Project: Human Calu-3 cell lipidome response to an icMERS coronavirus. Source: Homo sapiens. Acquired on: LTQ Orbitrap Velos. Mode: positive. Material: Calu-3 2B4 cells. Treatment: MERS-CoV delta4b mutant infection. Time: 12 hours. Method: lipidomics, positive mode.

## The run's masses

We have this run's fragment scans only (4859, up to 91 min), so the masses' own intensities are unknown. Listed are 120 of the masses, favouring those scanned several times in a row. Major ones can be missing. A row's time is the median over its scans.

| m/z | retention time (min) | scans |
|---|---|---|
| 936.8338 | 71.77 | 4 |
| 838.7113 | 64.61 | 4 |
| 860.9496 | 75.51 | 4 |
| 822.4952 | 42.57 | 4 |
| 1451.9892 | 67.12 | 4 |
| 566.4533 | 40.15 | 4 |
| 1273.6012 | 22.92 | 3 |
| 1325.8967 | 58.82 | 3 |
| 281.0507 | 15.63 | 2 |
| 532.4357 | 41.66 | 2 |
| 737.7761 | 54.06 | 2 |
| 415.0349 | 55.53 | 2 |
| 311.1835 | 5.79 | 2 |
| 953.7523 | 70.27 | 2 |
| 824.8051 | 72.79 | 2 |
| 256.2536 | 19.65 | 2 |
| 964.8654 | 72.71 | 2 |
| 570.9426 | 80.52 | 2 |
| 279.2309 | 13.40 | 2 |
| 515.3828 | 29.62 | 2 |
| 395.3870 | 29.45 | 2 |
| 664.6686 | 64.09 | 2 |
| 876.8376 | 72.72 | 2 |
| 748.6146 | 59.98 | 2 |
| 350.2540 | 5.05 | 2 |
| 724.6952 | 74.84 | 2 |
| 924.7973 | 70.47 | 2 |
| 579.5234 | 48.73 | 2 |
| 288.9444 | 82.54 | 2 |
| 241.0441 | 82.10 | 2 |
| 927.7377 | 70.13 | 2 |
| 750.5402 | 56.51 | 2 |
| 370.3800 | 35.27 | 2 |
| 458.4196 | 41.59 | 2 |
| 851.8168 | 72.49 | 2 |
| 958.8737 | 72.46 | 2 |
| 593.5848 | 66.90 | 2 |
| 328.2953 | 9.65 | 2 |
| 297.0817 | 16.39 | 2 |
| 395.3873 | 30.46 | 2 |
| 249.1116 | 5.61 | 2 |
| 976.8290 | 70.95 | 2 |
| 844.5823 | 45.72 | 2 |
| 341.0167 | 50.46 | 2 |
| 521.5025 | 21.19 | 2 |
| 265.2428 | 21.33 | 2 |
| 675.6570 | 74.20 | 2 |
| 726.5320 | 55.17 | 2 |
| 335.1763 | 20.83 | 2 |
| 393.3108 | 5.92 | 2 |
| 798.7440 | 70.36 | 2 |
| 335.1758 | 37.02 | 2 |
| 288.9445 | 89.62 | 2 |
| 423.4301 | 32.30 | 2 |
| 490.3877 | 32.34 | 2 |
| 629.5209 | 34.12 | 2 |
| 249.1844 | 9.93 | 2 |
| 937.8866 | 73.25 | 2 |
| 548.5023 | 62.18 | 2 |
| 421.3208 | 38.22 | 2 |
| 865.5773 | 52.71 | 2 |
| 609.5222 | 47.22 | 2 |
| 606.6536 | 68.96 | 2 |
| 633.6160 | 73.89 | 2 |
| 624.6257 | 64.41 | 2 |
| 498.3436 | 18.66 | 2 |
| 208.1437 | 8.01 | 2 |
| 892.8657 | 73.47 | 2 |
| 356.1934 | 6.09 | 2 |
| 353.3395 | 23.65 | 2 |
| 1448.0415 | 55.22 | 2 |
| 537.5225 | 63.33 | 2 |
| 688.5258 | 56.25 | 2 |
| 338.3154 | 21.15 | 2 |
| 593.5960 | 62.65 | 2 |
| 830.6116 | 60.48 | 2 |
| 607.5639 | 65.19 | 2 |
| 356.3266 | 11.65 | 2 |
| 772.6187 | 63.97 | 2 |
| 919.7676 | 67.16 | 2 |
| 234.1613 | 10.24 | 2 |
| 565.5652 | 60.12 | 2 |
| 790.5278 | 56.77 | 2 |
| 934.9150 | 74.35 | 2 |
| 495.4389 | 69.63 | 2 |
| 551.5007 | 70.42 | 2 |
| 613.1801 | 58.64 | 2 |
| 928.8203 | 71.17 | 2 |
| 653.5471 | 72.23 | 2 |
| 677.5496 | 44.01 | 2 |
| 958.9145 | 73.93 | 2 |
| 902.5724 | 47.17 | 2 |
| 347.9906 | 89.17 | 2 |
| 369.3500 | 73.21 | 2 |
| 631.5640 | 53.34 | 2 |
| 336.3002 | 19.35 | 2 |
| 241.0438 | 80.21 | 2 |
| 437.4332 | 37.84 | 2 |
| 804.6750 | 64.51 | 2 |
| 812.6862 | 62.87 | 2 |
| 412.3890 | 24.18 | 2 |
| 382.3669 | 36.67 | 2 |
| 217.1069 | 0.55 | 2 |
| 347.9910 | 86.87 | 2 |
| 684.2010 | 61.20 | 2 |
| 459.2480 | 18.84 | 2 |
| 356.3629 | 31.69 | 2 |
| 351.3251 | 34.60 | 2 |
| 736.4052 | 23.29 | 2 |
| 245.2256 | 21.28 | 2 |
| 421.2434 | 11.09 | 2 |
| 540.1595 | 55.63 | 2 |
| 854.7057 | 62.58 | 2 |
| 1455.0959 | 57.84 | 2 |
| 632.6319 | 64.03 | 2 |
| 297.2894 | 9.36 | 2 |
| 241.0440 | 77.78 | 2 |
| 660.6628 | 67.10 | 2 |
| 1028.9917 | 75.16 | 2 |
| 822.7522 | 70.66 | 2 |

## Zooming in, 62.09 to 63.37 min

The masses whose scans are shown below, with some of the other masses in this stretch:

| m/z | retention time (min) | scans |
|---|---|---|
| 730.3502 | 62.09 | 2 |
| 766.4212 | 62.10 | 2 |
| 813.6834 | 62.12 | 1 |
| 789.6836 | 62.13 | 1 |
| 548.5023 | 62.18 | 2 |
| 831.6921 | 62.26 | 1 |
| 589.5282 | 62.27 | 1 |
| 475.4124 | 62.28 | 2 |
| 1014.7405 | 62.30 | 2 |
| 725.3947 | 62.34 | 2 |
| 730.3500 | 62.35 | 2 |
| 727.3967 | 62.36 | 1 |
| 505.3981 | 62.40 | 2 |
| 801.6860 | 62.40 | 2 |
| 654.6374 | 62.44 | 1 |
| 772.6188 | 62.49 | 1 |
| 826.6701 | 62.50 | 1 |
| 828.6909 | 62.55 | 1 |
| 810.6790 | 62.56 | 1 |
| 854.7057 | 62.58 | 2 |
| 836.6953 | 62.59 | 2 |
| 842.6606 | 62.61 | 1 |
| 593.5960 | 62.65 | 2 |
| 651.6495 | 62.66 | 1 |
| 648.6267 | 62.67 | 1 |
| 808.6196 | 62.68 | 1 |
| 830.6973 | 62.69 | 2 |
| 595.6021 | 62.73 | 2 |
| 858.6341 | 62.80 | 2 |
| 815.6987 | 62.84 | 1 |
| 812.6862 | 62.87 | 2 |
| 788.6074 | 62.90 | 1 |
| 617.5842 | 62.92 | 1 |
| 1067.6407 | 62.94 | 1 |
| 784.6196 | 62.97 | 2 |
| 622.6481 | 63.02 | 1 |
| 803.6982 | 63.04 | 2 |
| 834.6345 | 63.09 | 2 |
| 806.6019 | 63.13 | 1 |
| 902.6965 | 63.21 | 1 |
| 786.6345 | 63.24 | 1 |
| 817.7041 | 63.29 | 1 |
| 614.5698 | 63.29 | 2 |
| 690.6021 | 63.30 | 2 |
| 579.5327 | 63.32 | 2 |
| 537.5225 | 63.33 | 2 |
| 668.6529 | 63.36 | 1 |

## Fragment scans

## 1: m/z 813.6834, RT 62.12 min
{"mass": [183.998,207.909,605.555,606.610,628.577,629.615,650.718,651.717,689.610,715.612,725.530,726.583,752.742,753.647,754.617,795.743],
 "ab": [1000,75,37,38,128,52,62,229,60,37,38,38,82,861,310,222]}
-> Best ion formula, uncertain: C47H94N2O6P+. A better scan would help confirm this.

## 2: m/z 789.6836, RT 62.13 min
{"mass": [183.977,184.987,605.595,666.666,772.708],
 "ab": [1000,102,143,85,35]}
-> Best ion formula, uncertain: C45H94N2O6P+. Another ion of the same compound would help confirm this. Much of the strong signal is not assigned to this ion.

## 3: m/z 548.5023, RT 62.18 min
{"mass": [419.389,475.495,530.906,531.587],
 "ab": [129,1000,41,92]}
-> Composition C35H66NO3+; not identified further. A better scan would help confirm this.

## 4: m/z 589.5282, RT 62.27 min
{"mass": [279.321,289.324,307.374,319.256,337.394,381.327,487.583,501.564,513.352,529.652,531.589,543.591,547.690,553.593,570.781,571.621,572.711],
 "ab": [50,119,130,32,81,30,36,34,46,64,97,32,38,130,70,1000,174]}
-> Reads as inorganic or metal-containing ion.

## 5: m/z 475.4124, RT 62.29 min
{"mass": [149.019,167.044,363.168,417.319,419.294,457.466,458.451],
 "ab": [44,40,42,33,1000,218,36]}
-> Best ion formula, uncertain: C31H55O3+. A better scan would help confirm this. Much of the strong signal is not assigned to this ion.

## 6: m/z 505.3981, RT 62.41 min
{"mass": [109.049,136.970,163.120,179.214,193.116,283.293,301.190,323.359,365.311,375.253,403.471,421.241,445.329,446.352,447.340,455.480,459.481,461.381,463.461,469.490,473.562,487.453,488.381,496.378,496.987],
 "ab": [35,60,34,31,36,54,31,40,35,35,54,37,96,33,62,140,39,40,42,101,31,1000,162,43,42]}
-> Best ion formula, uncertain: C30H53N2O4+. A better scan would help confirm this.

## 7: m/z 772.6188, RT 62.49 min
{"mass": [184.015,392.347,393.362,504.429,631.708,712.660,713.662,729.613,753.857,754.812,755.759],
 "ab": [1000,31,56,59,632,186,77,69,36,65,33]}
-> Tentatively the lipid PC O-36:2 (C44H86NO7P, [M+H]+).
Peaks:
  184.015: C7H7NO3P+
  729.613: C43H86O6P+ (HNCO lost)

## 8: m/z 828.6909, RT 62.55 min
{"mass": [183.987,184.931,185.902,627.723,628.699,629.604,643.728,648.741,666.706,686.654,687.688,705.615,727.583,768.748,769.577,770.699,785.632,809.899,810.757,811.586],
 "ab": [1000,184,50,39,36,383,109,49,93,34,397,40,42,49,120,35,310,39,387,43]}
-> Best ion formula, uncertain: C48H94NO9+. A better scan would help confirm this.

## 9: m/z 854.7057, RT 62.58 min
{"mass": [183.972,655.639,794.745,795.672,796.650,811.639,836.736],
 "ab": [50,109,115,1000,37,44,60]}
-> Best ion formula, uncertain: C50H96NO9+. Another ion of the same compound would help confirm this.
Peaks:
  655.639: C45H83O2+
  795.672: C48H91O8+ (C2H5NO lost)

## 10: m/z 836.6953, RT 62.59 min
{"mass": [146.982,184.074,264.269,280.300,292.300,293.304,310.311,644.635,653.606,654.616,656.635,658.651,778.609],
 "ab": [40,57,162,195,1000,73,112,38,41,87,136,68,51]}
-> Tentatively the lipid HexCer 44:3;O2 (C50H93NO8, [M+H]+).
Peaks:
  264.269: C18H34N+
  280.300: C19H38N+
  292.300: C20H38N+
  310.311: C20H40NO+
  653.606: C41H81O5+
  656.635: C44H82NO2+
  658.651: C44H84NO2+

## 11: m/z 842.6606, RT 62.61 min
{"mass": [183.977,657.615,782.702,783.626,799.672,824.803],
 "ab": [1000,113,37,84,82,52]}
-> Best ion formula, uncertain: C48H93NO8P+. A better scan would help confirm this.
Peaks:
  657.615: C44H81O3+
  783.626: C46H88O7P+ (C2H5NO lost)

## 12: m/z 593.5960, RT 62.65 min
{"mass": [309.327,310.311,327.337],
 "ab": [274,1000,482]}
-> [M+H]+ of C38H76N2O2; probably CCCCCCCCCCCCCCCCCC(=O)NCCNC(=O)CCCCCCCCCCCCCCCCC or a near isomer.
Peaks:
  309.327: C20H41N2+
  310.311: C20H40NO+
  327.337: C20H43N2O+

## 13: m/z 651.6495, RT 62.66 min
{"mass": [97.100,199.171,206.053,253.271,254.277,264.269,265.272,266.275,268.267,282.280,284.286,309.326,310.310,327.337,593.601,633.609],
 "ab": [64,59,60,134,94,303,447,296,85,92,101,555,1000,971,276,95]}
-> Reads as inorganic or metal-containing ion. A better scan would help confirm this.

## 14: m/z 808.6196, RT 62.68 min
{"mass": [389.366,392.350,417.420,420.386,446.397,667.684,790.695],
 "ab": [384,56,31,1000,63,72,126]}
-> Composition C47H87NO7P+; not identified further. Likely class: Glycerophospholipids. A better scan would help confirm this.
Peaks:
  389.366: C26H47NO+•

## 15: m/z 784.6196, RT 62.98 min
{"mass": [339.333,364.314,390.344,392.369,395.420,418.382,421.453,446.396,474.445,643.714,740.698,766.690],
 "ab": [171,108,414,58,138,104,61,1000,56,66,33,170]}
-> Composition C45H87NO7P+; not identified further. A better scan would help confirm this.

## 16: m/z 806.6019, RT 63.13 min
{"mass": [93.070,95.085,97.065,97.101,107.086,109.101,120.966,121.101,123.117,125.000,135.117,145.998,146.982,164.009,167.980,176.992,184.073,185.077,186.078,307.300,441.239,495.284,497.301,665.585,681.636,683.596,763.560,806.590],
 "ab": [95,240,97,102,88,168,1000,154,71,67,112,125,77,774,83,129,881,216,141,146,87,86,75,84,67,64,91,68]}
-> Best ion formula, uncertain: C45H86NNaO7P+.
Peaks:
  93.070: C7H9+
  95.085: C7H11+
  97.065: C6H9O+
  97.101: C7H13+
  107.086: C8H11+
  109.101: C8H13+
  121.101: C9H13+
  123.117: C9H15+
  135.117: C10H15+
  145.998: C2H6NNaO3P+
  146.982: C2H5NaO4P+
  164.009: C2H8NNaO4P+
  176.992: C3H7NaO5P+
  307.300: C21H39O+
  495.284: C25H45NaO6P+
  683.596: C43H80NaO4+
  763.560: C43H81NaO7P+ (C2H5N lost)

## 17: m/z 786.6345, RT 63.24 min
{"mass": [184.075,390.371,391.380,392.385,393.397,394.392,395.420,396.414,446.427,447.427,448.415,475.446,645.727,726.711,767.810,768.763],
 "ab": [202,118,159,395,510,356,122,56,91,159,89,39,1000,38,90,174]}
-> Best ion formula, uncertain: C45H89NO7P+. Much of the strong signal is not assigned to this ion.

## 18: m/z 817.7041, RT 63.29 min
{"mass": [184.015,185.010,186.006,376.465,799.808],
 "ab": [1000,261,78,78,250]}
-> Tentatively the lipid SM 42:1;O2 (C47H95N2O6P, [M+H]+). What was isolated is the M+2 isotope of that ion.

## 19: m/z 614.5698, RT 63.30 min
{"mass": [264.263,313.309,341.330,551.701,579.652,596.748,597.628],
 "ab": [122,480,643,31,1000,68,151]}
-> Best ion formula, uncertain: C37H76NO5+.

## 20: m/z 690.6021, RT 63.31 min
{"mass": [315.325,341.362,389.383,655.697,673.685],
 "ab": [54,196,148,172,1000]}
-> Composition C43H80NO5+; not identified further. A better scan would help confirm this. Much of the strong signal is not assigned to this ion.

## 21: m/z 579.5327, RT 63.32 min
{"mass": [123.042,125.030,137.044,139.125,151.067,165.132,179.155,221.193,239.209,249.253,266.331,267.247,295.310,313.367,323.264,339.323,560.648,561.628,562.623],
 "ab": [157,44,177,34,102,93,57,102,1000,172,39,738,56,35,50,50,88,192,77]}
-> Composition C37H71O4+; not identified further. A better scan would help confirm this.

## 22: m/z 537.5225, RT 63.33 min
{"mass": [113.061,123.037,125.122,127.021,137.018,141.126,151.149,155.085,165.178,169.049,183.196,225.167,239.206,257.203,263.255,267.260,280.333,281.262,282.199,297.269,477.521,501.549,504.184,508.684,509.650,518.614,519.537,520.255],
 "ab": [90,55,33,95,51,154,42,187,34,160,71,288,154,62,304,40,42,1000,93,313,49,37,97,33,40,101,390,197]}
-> Best ion formula, uncertain: C35H69O3+. Another ion of the same compound would help confirm this. Much of the strong signal is not assigned to this ion.

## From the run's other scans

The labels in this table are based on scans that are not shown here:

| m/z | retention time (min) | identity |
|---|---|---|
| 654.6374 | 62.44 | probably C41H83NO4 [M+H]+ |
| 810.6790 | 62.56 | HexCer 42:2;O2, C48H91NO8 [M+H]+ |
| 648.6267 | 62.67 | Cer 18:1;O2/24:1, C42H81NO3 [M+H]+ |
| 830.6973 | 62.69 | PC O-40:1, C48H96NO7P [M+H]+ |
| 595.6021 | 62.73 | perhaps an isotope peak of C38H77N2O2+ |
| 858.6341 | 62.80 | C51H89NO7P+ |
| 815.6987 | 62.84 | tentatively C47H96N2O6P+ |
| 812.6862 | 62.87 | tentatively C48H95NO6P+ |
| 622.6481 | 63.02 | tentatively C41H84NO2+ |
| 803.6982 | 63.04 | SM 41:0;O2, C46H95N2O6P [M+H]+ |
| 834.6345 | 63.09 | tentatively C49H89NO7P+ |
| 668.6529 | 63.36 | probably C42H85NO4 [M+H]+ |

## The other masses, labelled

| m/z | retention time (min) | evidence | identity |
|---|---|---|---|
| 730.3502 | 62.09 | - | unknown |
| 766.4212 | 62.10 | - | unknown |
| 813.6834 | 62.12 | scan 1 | tentatively C47H94N2O6P+ |
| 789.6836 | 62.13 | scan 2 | tentatively C45H94N2O6P+ (the spectrum may be mixed) |
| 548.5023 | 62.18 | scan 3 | probably C35H66NO3+ |
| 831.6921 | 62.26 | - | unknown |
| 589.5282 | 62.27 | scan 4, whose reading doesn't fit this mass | unknown |
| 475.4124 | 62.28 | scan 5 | tentatively C31H55O3+ (the spectrum may be mixed) |
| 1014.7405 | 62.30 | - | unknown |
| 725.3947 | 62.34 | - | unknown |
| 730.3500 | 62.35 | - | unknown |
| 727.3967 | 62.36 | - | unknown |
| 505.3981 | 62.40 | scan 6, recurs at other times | tentatively C30H53N2O4+ (perhaps background, or a peak's tail) |
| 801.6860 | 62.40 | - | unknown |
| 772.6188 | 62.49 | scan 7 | tentatively PC O-36:2, C44H86NO7P [M+H]+ |
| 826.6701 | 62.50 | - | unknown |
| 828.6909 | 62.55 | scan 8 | tentatively C48H94NO9+ |
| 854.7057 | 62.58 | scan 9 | tentatively C50H96NO9+ |
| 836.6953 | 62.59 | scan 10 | tentatively HexCer 44:3;O2, C50H93NO8 [M+H]+ |
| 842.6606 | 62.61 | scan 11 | tentatively C48H93NO8P+ |
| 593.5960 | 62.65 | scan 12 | likely CCCCCCCCCCCCCCCCCC(=O)NCCNC(=O)CCCCCCCCCCCCCCCCC or an isomer, C38H76N2O2 [M+H]+, usually a lab contaminant |
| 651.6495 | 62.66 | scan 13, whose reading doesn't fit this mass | unknown |
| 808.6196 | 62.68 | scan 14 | probably C47H87NO7P+ |
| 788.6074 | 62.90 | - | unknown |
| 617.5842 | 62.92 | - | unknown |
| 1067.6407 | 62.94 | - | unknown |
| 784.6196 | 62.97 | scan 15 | probably C45H87NO7P+ |
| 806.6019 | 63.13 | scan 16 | tentatively C45H86NNaO7P+ |
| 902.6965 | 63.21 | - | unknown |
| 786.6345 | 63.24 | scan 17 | tentatively C45H89NO7P+ (the spectrum may be mixed) |
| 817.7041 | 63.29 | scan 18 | perhaps an isotope peak of C47H96N2O6P+ |
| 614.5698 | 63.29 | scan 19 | tentatively C37H76NO5+ |
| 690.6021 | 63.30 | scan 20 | probably C43H80NO5+ (the spectrum may be mixed) |
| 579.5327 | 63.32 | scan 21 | probably C37H71O4+ |
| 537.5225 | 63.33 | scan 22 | tentatively C35H69O3+ (the spectrum may be mixed) |